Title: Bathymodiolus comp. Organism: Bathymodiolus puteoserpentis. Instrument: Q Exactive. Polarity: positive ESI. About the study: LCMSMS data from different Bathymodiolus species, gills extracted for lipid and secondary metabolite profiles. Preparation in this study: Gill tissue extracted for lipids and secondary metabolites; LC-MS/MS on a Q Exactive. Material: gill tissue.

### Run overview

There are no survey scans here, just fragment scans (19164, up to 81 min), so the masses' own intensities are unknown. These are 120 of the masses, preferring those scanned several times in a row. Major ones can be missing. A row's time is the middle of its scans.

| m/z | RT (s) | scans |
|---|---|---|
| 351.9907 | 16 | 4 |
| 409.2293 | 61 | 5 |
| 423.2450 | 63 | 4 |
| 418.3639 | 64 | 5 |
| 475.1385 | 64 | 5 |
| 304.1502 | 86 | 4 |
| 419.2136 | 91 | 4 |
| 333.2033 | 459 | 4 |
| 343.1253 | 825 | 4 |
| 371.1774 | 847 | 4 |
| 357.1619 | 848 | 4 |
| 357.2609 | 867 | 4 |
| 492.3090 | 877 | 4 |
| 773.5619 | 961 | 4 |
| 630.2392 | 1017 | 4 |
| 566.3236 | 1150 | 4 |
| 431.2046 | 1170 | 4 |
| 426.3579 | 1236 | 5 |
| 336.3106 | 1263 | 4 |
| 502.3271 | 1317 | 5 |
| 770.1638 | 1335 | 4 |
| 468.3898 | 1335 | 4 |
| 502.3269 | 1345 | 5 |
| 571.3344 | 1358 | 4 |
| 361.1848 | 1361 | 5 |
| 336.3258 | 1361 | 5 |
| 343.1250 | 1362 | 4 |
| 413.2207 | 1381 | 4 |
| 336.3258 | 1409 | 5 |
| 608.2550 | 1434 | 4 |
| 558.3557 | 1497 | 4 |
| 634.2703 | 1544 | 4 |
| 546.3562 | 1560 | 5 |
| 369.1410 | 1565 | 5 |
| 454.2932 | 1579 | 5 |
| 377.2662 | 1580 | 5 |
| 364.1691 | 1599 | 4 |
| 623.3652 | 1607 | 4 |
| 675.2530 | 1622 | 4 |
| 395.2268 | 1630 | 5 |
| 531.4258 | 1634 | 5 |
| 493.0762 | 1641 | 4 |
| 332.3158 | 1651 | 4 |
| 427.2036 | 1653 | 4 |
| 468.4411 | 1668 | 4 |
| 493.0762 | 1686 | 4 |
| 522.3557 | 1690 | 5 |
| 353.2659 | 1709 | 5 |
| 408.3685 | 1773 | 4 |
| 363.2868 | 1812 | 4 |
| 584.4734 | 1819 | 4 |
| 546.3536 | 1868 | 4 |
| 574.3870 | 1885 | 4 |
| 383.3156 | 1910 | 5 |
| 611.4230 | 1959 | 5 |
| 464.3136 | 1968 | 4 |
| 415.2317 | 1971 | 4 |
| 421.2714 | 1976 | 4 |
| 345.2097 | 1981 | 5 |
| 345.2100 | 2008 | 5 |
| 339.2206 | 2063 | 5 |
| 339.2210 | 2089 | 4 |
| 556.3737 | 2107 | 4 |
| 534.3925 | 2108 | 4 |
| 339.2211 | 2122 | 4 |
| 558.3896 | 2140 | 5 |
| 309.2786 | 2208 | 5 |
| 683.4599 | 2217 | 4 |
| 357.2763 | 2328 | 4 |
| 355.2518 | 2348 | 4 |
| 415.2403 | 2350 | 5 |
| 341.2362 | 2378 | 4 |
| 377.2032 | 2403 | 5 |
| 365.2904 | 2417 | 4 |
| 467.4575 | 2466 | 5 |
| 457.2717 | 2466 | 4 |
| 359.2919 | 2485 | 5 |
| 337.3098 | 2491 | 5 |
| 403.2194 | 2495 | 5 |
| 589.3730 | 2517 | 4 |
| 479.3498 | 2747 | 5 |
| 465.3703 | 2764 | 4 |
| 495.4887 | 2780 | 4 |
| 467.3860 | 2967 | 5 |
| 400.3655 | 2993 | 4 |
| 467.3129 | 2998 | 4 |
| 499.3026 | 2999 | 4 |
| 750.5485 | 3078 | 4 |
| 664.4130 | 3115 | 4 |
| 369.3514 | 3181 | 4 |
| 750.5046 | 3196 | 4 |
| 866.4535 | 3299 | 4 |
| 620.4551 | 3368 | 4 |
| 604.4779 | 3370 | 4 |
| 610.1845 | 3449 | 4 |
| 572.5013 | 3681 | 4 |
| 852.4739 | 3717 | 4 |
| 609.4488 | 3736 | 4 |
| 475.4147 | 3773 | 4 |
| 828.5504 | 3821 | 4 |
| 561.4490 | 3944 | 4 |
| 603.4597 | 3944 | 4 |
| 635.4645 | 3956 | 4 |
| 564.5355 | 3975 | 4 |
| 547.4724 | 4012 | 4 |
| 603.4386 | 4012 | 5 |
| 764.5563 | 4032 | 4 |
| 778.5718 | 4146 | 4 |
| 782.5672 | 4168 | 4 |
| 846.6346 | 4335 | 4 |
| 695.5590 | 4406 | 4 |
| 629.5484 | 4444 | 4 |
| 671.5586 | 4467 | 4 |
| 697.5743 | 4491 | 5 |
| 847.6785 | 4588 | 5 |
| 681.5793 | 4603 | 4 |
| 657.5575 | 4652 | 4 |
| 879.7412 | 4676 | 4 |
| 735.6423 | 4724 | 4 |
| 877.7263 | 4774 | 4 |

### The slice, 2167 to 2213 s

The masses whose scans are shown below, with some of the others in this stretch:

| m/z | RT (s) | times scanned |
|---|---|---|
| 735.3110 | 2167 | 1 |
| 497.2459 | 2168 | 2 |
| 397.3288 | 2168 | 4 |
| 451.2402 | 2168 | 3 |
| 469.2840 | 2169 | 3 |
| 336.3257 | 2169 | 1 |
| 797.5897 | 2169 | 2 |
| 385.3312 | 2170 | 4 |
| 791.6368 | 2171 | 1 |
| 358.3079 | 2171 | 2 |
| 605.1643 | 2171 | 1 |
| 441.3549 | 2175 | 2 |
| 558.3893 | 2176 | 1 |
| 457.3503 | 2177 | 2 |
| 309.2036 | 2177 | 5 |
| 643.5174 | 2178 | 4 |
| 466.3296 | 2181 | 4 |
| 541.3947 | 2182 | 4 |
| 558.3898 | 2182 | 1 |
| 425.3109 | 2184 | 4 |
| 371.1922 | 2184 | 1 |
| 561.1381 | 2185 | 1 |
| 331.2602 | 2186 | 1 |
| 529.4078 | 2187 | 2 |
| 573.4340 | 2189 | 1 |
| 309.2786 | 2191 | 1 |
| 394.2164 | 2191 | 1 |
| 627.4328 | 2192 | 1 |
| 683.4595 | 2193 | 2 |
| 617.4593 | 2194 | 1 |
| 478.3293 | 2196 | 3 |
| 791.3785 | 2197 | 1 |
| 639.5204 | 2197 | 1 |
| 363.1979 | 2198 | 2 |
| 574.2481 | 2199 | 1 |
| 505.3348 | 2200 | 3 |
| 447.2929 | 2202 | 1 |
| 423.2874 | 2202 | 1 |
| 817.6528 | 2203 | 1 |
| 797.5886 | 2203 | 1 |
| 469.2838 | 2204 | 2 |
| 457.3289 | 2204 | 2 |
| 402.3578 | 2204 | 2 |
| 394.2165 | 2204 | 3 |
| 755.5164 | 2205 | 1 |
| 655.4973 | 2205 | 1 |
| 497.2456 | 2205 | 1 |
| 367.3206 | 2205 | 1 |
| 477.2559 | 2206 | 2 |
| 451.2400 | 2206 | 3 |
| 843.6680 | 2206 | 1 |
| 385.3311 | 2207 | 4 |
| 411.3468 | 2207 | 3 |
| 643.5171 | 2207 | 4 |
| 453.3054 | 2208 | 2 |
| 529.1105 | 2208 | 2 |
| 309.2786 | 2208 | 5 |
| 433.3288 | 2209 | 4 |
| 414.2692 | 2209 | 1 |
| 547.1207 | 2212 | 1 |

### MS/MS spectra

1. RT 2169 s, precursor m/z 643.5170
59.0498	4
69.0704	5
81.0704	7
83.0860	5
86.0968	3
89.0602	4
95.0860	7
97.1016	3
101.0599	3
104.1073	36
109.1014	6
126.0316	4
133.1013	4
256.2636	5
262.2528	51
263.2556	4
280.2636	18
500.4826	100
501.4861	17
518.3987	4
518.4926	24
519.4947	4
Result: Tentatively CCCCCCCCCC=CCCC=CC(O)C(COP(=O)(O)CCN)NC(=O)CCCCCCCCCCCCCCC or a related isomer (C36H71N2O5P, [M+H]+). (p = 0.52). Class: Sphingolipids.
Ranked candidates for C36H71N2O5P [M+H]+: CCCCCCCCCC=CCCC=CC(O)C(COP(=O)(O)CCN)NC(=O)CCCCCCCCCCCCCCC: 37%; other: 63%
Annotated peaks: 59.0498 = C3H7O+; 69.0704 = C5H9+; 81.0704 = C6H9+; 83.0860 = C6H11+; 95.0860 = C7H11+; 104.1073 = C5H14NO+; 109.1014 = C8H13+; 133.1013 = C10H13+; 256.2636 = C16H34NO+; 262.2528 = C18H32N+; 280.2636 = C18H34NO+; 500.4826 = C34H62NO+; 518.3987 = C28H57NO5P+

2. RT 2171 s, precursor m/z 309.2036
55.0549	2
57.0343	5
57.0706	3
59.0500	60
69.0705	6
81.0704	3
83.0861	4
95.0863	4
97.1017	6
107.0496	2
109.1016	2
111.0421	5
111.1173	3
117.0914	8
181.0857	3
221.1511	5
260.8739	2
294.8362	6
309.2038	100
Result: [M+Na]+ of C16H30O4; best candidate, uncertain: 2,2,4-Trimethyl-1,3-pentadienol diisobutyrate, CC(C)C(=O)OCC(C)(C)C(OC(=O)C(C)C)C(C)C. (p = 0.51).
Ranked candidates for C16H30O4 [M+Na]+: 2,2,4-Trimethyl-1,3-pentadienol diisobutyrate, CC(C)C(=O)OCC(C)(C)C(OC(=O)C(C)C)C(C)C: 51%; other: 49%
Annotated peaks: 57.0343 = C3H5O+; 57.0706 = C4H9+; 59.0500 = C3H7O+; 69.0705 = C5H9+; 81.0704 = C6H9+; 83.0861 = C6H11+; 95.0863 = C7H11+; 97.1017 = C7H13+; 111.0421 = C4H8NaO2+; 111.1173 = C8H15+; 117.0914 = C6H13O2+; 221.1511 = C12H22NaO2+ (loss of C4H8O2); 309.2038 = C16H30NaO4+ (precursor)

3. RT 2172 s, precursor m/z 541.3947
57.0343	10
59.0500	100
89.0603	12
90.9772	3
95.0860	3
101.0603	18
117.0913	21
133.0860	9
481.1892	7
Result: [M+H]+ of C27H56O10; probably PPG (9), CC(O)COC(C)COC(C)COC(C)COC(C)COC(C)COC(C)COC(C)COC(C)CO or a near isomer. (p = 0.76). Class: Organooxygen compounds.
Ranked candidates for C27H56O10 [M+H]+: PPG (9), CC(O)COC(C)COC(C)COC(C)COC(C)COC(C)COC(C)COC(C)COC(C)CO: 36%; other: 64%
Annotated peaks: 57.0343 = C3H5O+; 59.0500 = C3H7O+; 89.0603 = C4H9O2+; 101.0603 = C5H9O2+; 117.0913 = C6H13O2+; 133.0860 = C6H13O3+

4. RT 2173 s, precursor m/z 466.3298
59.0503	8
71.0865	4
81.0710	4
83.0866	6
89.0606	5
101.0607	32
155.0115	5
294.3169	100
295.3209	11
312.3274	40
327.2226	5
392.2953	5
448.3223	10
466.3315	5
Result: Likely formula C23H48NO6P ([M+H]+, ion C23H49NO6P+). (p = 0.96). Class: Glycerophospholipids.
Annotated peaks: 59.0503 = C3H7O+; 71.0865 = C5H11+; 83.0866 = C6H11+; 101.0607 = C5H9O2+; 155.0115 = C3H8O5P+; 294.3169 = C20H40N+; 312.3274 = C20H42NO+; 392.2953 = C20H43NO4P+ (loss of C3H6O2); 466.3315 = C23H49NO6P+ (precursor)

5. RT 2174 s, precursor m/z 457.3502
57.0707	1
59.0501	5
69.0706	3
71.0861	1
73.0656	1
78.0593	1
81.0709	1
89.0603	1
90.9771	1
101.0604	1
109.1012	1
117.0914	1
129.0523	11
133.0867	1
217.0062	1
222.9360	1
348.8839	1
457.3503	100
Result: Small ions: 133.0867 C6H13O3+, 117.0914 C6H13O2+, 109.1012 C8H13+, 101.0604 C5H9O2+, 89.0603 C4H9O2+, 73.0656 C4H9O+, 71.0861 C5H11+, 69.0706 C5H9+.

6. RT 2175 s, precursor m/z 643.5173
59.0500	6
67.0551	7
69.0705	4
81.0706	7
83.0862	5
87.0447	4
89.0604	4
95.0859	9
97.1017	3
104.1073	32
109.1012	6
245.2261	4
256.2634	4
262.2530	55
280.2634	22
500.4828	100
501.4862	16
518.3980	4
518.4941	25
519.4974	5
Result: Tentatively CCCCCCCCCC=CCCC=CC(O)C(COP(=O)(O)CCN)NC(=O)CCCCCCCCCCCCCCC or a related isomer (C36H71N2O5P, [M+H]+). (p = 0.52). Class: Sphingolipids.
Ranked candidates for C36H71N2O5P [M+H]+: CCCCCCCCCC=CCCC=CC(O)C(COP(=O)(O)CCN)NC(=O)CCCCCCCCCCCCCCC: 37%; other: 63%
Annotated peaks: 59.0500 = C3H7O+; 67.0551 = C5H7+; 69.0705 = C5H9+; 81.0706 = C6H9+; 83.0862 = C6H11+; 87.0447 = C4H7O2+; 95.0859 = C7H11+; 104.1073 = C5H14NO+; 109.1012 = C8H13+; 262.2530 = C18H32N+; 280.2634 = C18H34NO+; 500.4828 = C34H62NO+; 518.3980 = C28H57NO5P+; 518.4941 = C34H64NO2+

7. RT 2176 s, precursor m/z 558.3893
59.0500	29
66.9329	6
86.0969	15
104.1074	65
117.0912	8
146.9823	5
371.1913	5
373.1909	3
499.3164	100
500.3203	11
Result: Likely formula C28H58NO6P ([M+Na]+, ion C28H58NNaO6P+). (p = 0.97). Class: Glycerophospholipids.
Ranked candidates for C28H58NO6P [M+Na]+: CCCCCCCCCCCCCCCCCCOCC(CP(=O)([O-])OCC[N+](C)(C)C)OC(C)=O: 18%; 1-octadecyl-2-(1E-ethenyl)-glycero-3-phosphocholine, C=COC(COCCCCCCCCCCCCCCCCCC)COP(=O)([O-])OCC[N+](C)(C)C: 13%; CCCCCCC=CCCCCCCCCCCCOCC(COP(=O)([O-])OCC[N+](C)(C)C)OC: 5%; other: 64%
Annotated peaks: 59.0500 = C3H7O+; 86.0969 = C5H12N+; 104.1074 = C5H14NO+; 117.0912 = C6H13O2+; 146.9823 = C2H5NaO4P+; 499.3164 = C25H49NaO6P+ (loss of C3H9N)

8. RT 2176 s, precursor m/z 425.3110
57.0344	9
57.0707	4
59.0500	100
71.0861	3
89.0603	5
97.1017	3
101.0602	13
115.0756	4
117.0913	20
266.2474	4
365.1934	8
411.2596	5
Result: [M+H]+ of C21H44O8, probably PPG (7), CC(O)COC(C)COC(C)COC(C)COC(C)COC(C)COC(C)CO. (p = 0.71). Class: Organooxygen compounds.
Ranked candidates for C21H44O8 [M+H]+: PPG (7), CC(O)COC(C)COC(C)COC(C)COC(C)COC(C)COC(C)CO: 71%; other: 29%
Annotated peaks: 57.0344 = C3H5O+; 57.0707 = C4H9+; 59.0500 = C3H7O+; 89.0603 = C4H9O2+ from *COC(C)CO; 101.0602 = C5H9O2+; 117.0913 = C6H13O2+

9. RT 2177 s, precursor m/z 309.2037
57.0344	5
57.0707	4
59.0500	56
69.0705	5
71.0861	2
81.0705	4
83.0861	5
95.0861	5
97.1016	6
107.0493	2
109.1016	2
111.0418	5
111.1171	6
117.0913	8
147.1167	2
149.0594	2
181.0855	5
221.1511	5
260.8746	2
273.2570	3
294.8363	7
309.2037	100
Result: [M+Na]+ of C16H30O4; best candidate, uncertain: 2,2,4-Trimethyl-1,3-pentadienol diisobutyrate, CC(C)C(=O)OCC(C)(C)C(OC(=O)C(C)C)C(C)C. (p = 0.50).
Ranked candidates for C16H30O4 [M+Na]+: 2,2,4-Trimethyl-1,3-pentadienol diisobutyrate, CC(C)C(=O)OCC(C)(C)C(OC(=O)C(C)C)C(C)C: 50%; other: 50%
Annotated peaks: 57.0344 = C3H5O+; 57.0707 = C4H9+; 59.0500 = C3H7O+; 69.0705 = C5H9+; 81.0705 = C6H9+; 83.0861 = C6H11+; 95.0861 = C7H11+; 97.1016 = C7H13+; 109.1016 = C8H13+; 111.0418 = C4H8NaO2+; 111.1171 = C8H15+; 117.0913 = C6H13O2+; 221.1511 = C12H22NaO2+ (loss of C4H8O2); 309.2037 = C16H30NaO4+ (precursor)

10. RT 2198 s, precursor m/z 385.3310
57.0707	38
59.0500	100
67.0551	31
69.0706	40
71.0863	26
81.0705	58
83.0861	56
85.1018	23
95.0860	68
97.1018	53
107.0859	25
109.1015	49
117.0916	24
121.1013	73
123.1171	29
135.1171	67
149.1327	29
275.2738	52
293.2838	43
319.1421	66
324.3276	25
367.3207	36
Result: [M+H]+ of MG 20:1, C23H44O4. (p = 0.94).
Annotated peaks: 57.0707 = C4H9+; 59.0500 = C3H7O+; 67.0551 = C5H7+; 69.0706 = C5H9+; 71.0863 = C5H11+; 81.0705 = C6H9+; 83.0861 = C6H11+; 85.1018 = C6H13+; 95.0860 = C7H11+; 97.1018 = C7H13+; 107.0859 = C8H11+; 109.1015 = C8H13+; 117.0916 = C6H13O2+; 121.1013 = C9H13+; 123.1171 = C9H15+; 135.1171 = C10H15+; 149.1327 = C11H17+; 275.2738 = C20H35+; 293.2838 = C20H37O+ (loss of C3H8O3); 367.3207 = C23H43O3+ (loss of H2O)

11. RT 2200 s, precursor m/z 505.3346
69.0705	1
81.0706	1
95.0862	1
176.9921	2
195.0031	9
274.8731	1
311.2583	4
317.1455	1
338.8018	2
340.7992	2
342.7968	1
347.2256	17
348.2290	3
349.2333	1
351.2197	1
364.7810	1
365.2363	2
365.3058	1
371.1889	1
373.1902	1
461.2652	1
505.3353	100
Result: Ion formula C24H50NaO9+; adduct and structure open. This ion alone may not settle the call.

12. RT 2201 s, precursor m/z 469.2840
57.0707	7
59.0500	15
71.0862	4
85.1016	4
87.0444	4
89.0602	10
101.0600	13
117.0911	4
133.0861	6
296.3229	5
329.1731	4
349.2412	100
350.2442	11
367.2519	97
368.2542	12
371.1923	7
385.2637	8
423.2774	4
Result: Small ions: 133.0861 C6H13O3+, 101.0600 C5H9O2+, 89.0602 C4H9O2+, 59.0500 C3H7O+, 57.0707 C4H9+. Ranked ion formulas (unconfirmed): C23H41N4O4S+ 0.10.

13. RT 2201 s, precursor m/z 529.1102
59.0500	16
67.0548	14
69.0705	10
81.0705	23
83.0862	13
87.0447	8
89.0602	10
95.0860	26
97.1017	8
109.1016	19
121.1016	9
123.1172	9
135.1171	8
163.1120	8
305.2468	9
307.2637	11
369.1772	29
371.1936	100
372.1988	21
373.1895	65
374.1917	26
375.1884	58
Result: Small ions: 163.1120 C11H15O+, 135.1171 C10H15+, 123.1172 C9H15+, 121.1016 C9H13+, 109.1016 C8H13+, 97.1017 C7H13+, 95.0860 C7H11+, 89.0602 C4H9O2+, 87.0447 C4H7O2+, 83.0862 C6H11+, 81.0705 C6H9+, 69.0705 C5H9+, 67.0548 C5H7+.

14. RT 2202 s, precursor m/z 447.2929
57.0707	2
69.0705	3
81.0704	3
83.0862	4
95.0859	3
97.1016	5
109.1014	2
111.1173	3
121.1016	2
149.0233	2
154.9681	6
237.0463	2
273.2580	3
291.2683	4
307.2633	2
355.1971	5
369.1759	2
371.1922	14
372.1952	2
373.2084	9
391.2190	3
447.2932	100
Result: Ion formula C21H44NaO8+; adduct and structure open. This ion alone may not settle the call.

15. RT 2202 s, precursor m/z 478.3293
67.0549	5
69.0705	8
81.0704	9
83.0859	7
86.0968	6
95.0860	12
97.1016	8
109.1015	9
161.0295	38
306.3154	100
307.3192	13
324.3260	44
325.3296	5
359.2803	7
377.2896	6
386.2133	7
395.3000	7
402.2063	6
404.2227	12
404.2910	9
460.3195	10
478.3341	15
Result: Likely the lipid LPE O-19:2 (C24H48NO6P, [M+H]+). (p = 0.83).
Annotated peaks: 67.0549 = C5H7+; 69.0705 = C5H9+; 81.0704 = C6H9+; 83.0859 = C6H11+; 86.0968 = C5H12N+; 95.0860 = C7H11+; 97.1016 = C7H13+; 109.1015 = C8H13+; 306.3154 = C21H40N+; 324.3260 = C21H42NO+; 460.3195 = C24H47NO5P+ (loss of H2O); 478.3341 = C24H49NO6P+ (precursor)

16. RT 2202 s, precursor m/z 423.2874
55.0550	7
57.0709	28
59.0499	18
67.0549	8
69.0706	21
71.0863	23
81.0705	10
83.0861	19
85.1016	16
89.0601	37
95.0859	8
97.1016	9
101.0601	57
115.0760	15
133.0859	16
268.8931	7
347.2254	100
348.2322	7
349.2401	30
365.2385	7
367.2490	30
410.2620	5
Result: Appears at about the same time as scan 10, and the two masses fit one molecule, C23H44O4, as [M+H]+ there and [M+K]+ here. So this ion is probably C23H44KO4+.
Annotated peaks: 55.0550 = C4H7+; 57.0709 = C4H9+; 59.0499 = C3H7O+; 67.0549 = C5H7+; 69.0706 = C5H9+; 71.0863 = C5H11+; 81.0705 = C6H9+; 83.0861 = C6H11+; 85.1016 = C6H13+; 95.0859 = C7H11+; 97.1016 = C7H13+; 101.0601 = C5H9O2+; 115.0760 = C6H11O2+

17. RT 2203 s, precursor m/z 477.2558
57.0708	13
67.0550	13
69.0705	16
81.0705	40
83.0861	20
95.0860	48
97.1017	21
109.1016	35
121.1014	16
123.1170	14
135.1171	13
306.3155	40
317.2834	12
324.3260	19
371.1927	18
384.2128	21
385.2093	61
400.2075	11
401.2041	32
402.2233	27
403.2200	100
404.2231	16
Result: Small ions: 135.1171 C10H15+, 123.1170 C9H15+, 121.1014 C9H13+, 109.1016 C8H13+, 97.1017 C7H13+, 95.0860 C7H11+, 83.0861 C6H11+, 81.0705 C6H9+, 69.0705 C5H9+, 67.0550 C5H7+. Ranked ion formulas (unconfirmed): C20H37N4O9+ 0.09.

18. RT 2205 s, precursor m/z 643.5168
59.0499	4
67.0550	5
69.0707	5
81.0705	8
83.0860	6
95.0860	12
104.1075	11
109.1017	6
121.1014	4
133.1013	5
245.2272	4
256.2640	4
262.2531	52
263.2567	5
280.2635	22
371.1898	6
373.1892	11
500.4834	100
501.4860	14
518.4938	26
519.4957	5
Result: Tentatively CCCCCCCCCC=CCCC=CC(O)C(COP(=O)(O)CCN)NC(=O)CCCCCCCCCCCCCCC or a related isomer (C36H71N2O5P, [M+H]+). (p = 0.52). Class: Sphingolipids.
Ranked candidates for C36H71N2O5P [M+H]+: CCCCCCCCCC=CCCC=CC(O)C(COP(=O)(O)CCN)NC(=O)CCCCCCCCCCCCCCC: 38%; other: 62%
Annotated peaks: 59.0499 = C3H7O+; 67.0550 = C5H7+; 69.0707 = C5H9+; 81.0705 = C6H9+; 83.0860 = C6H11+; 95.0860 = C7H11+; 104.1075 = C5H14NO+; 109.1017 = C8H13+; 121.1014 = C9H13+; 133.1013 = C10H13+; 256.2640 = C16H34NO+; 262.2531 = C18H32N+; 280.2635 = C18H34NO+; 500.4834 = C34H62NO+; 518.4938 = C34H64NO2+

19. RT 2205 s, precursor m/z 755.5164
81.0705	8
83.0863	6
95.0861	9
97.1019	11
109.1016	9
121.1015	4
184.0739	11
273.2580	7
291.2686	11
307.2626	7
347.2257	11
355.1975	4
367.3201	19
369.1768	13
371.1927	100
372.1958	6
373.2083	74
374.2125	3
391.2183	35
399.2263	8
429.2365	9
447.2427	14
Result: Small ions: 109.1016 C8H13+, 97.1019 C7H13+, 95.0861 C7H11+, 83.0863 C6H11+, 81.0705 C6H9+.

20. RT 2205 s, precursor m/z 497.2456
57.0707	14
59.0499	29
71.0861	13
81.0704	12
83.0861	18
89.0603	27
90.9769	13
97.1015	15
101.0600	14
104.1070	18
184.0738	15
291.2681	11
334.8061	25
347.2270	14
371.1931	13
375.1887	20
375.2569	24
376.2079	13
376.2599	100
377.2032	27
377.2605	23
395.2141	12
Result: Small ions: 104.1070 C5H14NO+, 101.0600 C5H9O2+, 97.1015 C7H13+, 89.0603 C4H9O2+, 83.0861 C6H11+, 81.0704 C6H9+, 71.0861 C5H11+, 59.0499 C3H7O+, 57.0707 C4H9+. Often a marker: 104.1070 (choline), 89.0603 (polyethylene glycol unit); isomers are possible.

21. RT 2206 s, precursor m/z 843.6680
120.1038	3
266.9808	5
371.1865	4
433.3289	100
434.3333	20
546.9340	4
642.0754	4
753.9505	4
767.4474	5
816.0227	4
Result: Tentatively the lipid MG 22:2 (C25H46O4, [2M+Na]+). This ion alone may not settle the call. (p = 0.87).
Annotated peaks: 433.3289 = C25H46NaO4+

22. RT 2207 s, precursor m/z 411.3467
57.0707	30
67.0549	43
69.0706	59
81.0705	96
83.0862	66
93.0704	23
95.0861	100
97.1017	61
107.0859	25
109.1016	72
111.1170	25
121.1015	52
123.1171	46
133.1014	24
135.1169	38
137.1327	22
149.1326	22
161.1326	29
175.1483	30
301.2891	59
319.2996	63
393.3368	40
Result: Comes out with scan 21, and the two masses fit one molecule, C25H46O4, as [2M+Na]+ there and [M+H]+ here. The ion is then C25H47O4+.
Annotated peaks: 57.0707 = C4H9+; 67.0549 = C5H7+; 69.0706 = C5H9+; 81.0705 = C6H9+; 83.0862 = C6H11+; 93.0704 = C7H9+; 95.0861 = C7H11+; 97.1017 = C7H13+; 107.0859 = C8H11+; 109.1016 = C8H13+; 111.1170 = C8H15+; 121.1015 = C9H13+; 123.1171 = C9H15+; 133.1014 = C10H13+; 135.1169 = C10H15+; 137.1327 = C10H17+; 149.1326 = C11H17+; 161.1326 = C12H17+; 175.1483 = C13H19+; 301.2891 = C22H37+; 319.2996 = C22H39O+ (loss of C3H8O3); 393.3368 = C25H45O3+ (loss of H2O)

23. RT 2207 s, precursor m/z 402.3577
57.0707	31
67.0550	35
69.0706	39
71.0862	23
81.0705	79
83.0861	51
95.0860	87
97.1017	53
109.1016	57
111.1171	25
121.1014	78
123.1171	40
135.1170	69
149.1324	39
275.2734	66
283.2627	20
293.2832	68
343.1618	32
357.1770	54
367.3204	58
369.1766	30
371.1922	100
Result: Comes out with scan 10, and together they fit one molecule, C23H44O4, as [M+H]+ there and [M+NH4]+ here. That would make the ion C23H48NO4+.
Annotated peaks: 57.0707 = C4H9+; 67.0550 = C5H7+; 69.0706 = C5H9+; 71.0862 = C5H11+; 81.0705 = C6H9+; 83.0861 = C6H11+; 95.0860 = C7H11+; 97.1017 = C7H13+; 109.1016 = C8H13+; 111.1171 = C8H15+; 121.1014 = C9H13+; 123.1171 = C9H15+; 135.1170 = C10H15+; 149.1324 = C11H17+; 275.2734 = C20H35+

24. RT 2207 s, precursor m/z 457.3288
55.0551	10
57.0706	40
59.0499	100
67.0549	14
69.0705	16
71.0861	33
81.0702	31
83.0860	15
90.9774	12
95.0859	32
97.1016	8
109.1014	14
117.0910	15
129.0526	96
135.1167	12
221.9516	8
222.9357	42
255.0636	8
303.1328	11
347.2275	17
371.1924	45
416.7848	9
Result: Small ions: 135.1167 C10H15+, 109.1014 C8H13+, 97.1016 C7H13+, 95.0859 C7H11+, 83.0860 C6H11+, 81.0702 C6H9+, 71.0861 C5H11+, 69.0705 C5H9+, 67.0549 C5H7+, 59.0499 C3H7O+, 57.0706 C4H9+.

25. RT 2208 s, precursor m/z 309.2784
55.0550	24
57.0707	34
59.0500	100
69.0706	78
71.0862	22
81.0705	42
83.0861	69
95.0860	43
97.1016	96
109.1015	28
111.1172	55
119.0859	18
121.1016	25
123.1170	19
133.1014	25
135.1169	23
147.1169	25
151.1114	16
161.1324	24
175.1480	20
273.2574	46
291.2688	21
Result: Ion formula C20H37O2+; adduct and structure open. (p = 1.00). Class: Fatty Acyls.
Annotated peaks: 55.0550 = C4H7+; 57.0707 = C4H9+; 59.0500 = C3H7O+; 69.0706 = C5H9+; 71.0862 = C5H11+; 81.0705 = C6H9+; 83.0861 = C6H11+; 95.0860 = C7H11+; 97.1016 = C7H13+; 109.1015 = C8H13+; 111.1172 = C8H15+; 119.0859 = C9H11+; 121.1016 = C9H13+; 123.1170 = C9H15+; 133.1014 = C10H13+; 135.1169 = C10H15+; 147.1169 = C11H15+; 151.1114 = C10H15O+; 161.1324 = C12H17+; 291.2688 = C20H35O+ (loss of H2O)

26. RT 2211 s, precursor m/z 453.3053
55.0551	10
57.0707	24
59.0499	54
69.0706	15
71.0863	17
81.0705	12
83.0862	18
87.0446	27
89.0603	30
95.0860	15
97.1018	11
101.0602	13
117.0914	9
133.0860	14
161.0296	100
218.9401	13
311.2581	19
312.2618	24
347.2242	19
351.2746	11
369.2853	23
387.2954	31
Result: Small ions: 133.0860 C6H13O3+, 117.0914 C6H13O2+, 101.0602 C5H9O2+, 97.1018 C7H13+, 95.0860 C7H11+, 89.0603 C4H9O2+, 87.0446 C4H7O2+, 83.0862 C6H11+, 81.0705 C6H9+, 71.0863 C5H11+, 69.0706 C5H9+, 59.0499 C3H7O+, 57.0707 C4H9+. Often a marker: 89.0603 (polyethylene glycol unit); isomers are possible.

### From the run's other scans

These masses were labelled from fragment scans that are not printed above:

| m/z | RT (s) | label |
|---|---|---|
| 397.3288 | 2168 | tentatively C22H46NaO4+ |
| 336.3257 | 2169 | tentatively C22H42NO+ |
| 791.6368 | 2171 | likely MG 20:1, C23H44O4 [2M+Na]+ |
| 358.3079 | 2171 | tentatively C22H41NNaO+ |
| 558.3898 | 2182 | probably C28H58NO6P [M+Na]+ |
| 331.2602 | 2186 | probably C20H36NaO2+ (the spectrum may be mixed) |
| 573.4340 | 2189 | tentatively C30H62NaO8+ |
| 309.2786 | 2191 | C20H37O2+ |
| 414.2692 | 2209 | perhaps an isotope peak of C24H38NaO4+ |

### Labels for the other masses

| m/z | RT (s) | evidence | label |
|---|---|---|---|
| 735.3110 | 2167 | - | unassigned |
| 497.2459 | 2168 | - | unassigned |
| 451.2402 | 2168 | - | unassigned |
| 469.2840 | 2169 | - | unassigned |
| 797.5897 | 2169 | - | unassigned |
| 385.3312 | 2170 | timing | probably [M+H]+ of the molecule that gives 791.6368 (likely MG 20:1) |
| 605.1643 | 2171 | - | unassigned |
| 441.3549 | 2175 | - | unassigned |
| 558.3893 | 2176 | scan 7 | probably C28H58NO6P [M+Na]+ |
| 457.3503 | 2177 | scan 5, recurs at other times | unassigned (perhaps background, or a peak's tail) |
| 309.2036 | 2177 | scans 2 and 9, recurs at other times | tentatively 2,2,4-Trimethyl-1,3-pentadienol diisobutyrate, C16H30O4 [M+Na]+, usually a lab contaminant (perhaps background, or a peak's tail) |
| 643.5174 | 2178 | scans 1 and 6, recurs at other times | tentatively CCCCCCCCCC=CCCC=CC(O)C(COP(=O)(O)CCN)NC(=O)CCCCCCCCCCCCCCC or an isomer, C36H71N2O5P [M+H]+ (perhaps background, or a peak's tail) |
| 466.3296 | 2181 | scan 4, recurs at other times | probably C23H48NO6P [M+H]+ (perhaps background, or a peak's tail) |
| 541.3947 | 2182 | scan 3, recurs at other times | likely PPG (9) or an isomer, C27H56O10 [M+H]+, usually a lab contaminant (perhaps background, or a peak's tail) |
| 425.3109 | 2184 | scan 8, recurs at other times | likely PPG (7), C21H44O8 [M+H]+, usually a lab contaminant (perhaps background, or a peak's tail) |
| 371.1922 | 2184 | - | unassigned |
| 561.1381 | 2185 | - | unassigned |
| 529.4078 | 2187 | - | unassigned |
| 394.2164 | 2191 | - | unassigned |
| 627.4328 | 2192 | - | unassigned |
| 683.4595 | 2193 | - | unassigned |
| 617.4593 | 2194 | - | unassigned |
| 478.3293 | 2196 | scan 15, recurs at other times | likely LPE O-19:2, C24H48NO6P [M+H]+ (perhaps background, or a peak's tail) |
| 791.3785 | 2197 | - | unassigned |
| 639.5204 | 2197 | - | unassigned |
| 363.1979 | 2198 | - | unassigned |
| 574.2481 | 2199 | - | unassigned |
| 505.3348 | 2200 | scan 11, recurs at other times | probably C24H50NaO9+ (perhaps background, or a peak's tail) |
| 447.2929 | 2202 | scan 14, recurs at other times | probably C21H44NaO8+ (perhaps background, or a peak's tail) |
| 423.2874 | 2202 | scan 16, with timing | probably [M+K]+ of the molecule that gives 385.3311 (MG 20:1) |
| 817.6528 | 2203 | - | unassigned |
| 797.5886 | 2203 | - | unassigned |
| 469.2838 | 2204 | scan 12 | unassigned |
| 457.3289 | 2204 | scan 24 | unassigned |
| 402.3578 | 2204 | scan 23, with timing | probably [M+NH4]+ of the molecule that gives 385.3311 (MG 20:1) |
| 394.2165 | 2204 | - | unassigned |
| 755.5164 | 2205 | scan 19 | unassigned |
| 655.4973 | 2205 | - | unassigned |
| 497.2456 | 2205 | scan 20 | unassigned |
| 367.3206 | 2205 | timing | probably [M+H-H2O]+ of the molecule that gives 385.3311 (MG 20:1) |
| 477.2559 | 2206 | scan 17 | unassigned |
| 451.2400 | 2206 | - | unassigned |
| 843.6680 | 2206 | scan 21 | tentatively MG 22:2, C25H46O4 [2M+Na]+ |
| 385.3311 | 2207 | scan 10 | MG 20:1, C23H44O4 [M+H]+ |
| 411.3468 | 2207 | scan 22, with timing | probably [M+H]+ of the molecule that gives 843.6680 (tentatively MG 22:2) |
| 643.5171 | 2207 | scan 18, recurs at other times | tentatively CCCCCCCCCC=CCCC=CC(O)C(COP(=O)(O)CCN)NC(=O)CCCCCCCCCCCCCCC or an isomer, C36H71N2O5P [M+H]+ (perhaps background, or a peak's tail) |
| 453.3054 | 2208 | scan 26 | unassigned |
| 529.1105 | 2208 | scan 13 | unassigned |
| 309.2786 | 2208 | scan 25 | C20H37O2+ |
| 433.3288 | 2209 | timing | probably [M+Na]+ of the molecule that gives 843.6680 (tentatively MG 22:2) |
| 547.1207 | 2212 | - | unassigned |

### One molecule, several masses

- At 2171 s, 2 masses probably come from one molecule, likely MG 20:1 (C23H44O4): 791.6368 [2M+Na]+ and 385.3312 [M+H]+.
- At 2206 s, 3 masses probably come from one molecule, tentatively MG 22:2 (C25H46O4): 843.6680 [2M+Na]+, 411.3468 [M+H]+ and 433.3288 [M+Na]+.
- At 2207 s, 4 masses probably come from one molecule, MG 20:1 (C23H44O4): 385.3311 [M+H]+, 402.3578 [M+NH4]+, 423.2874 [M+K]+ and 367.3206 [M+H-H2O]+.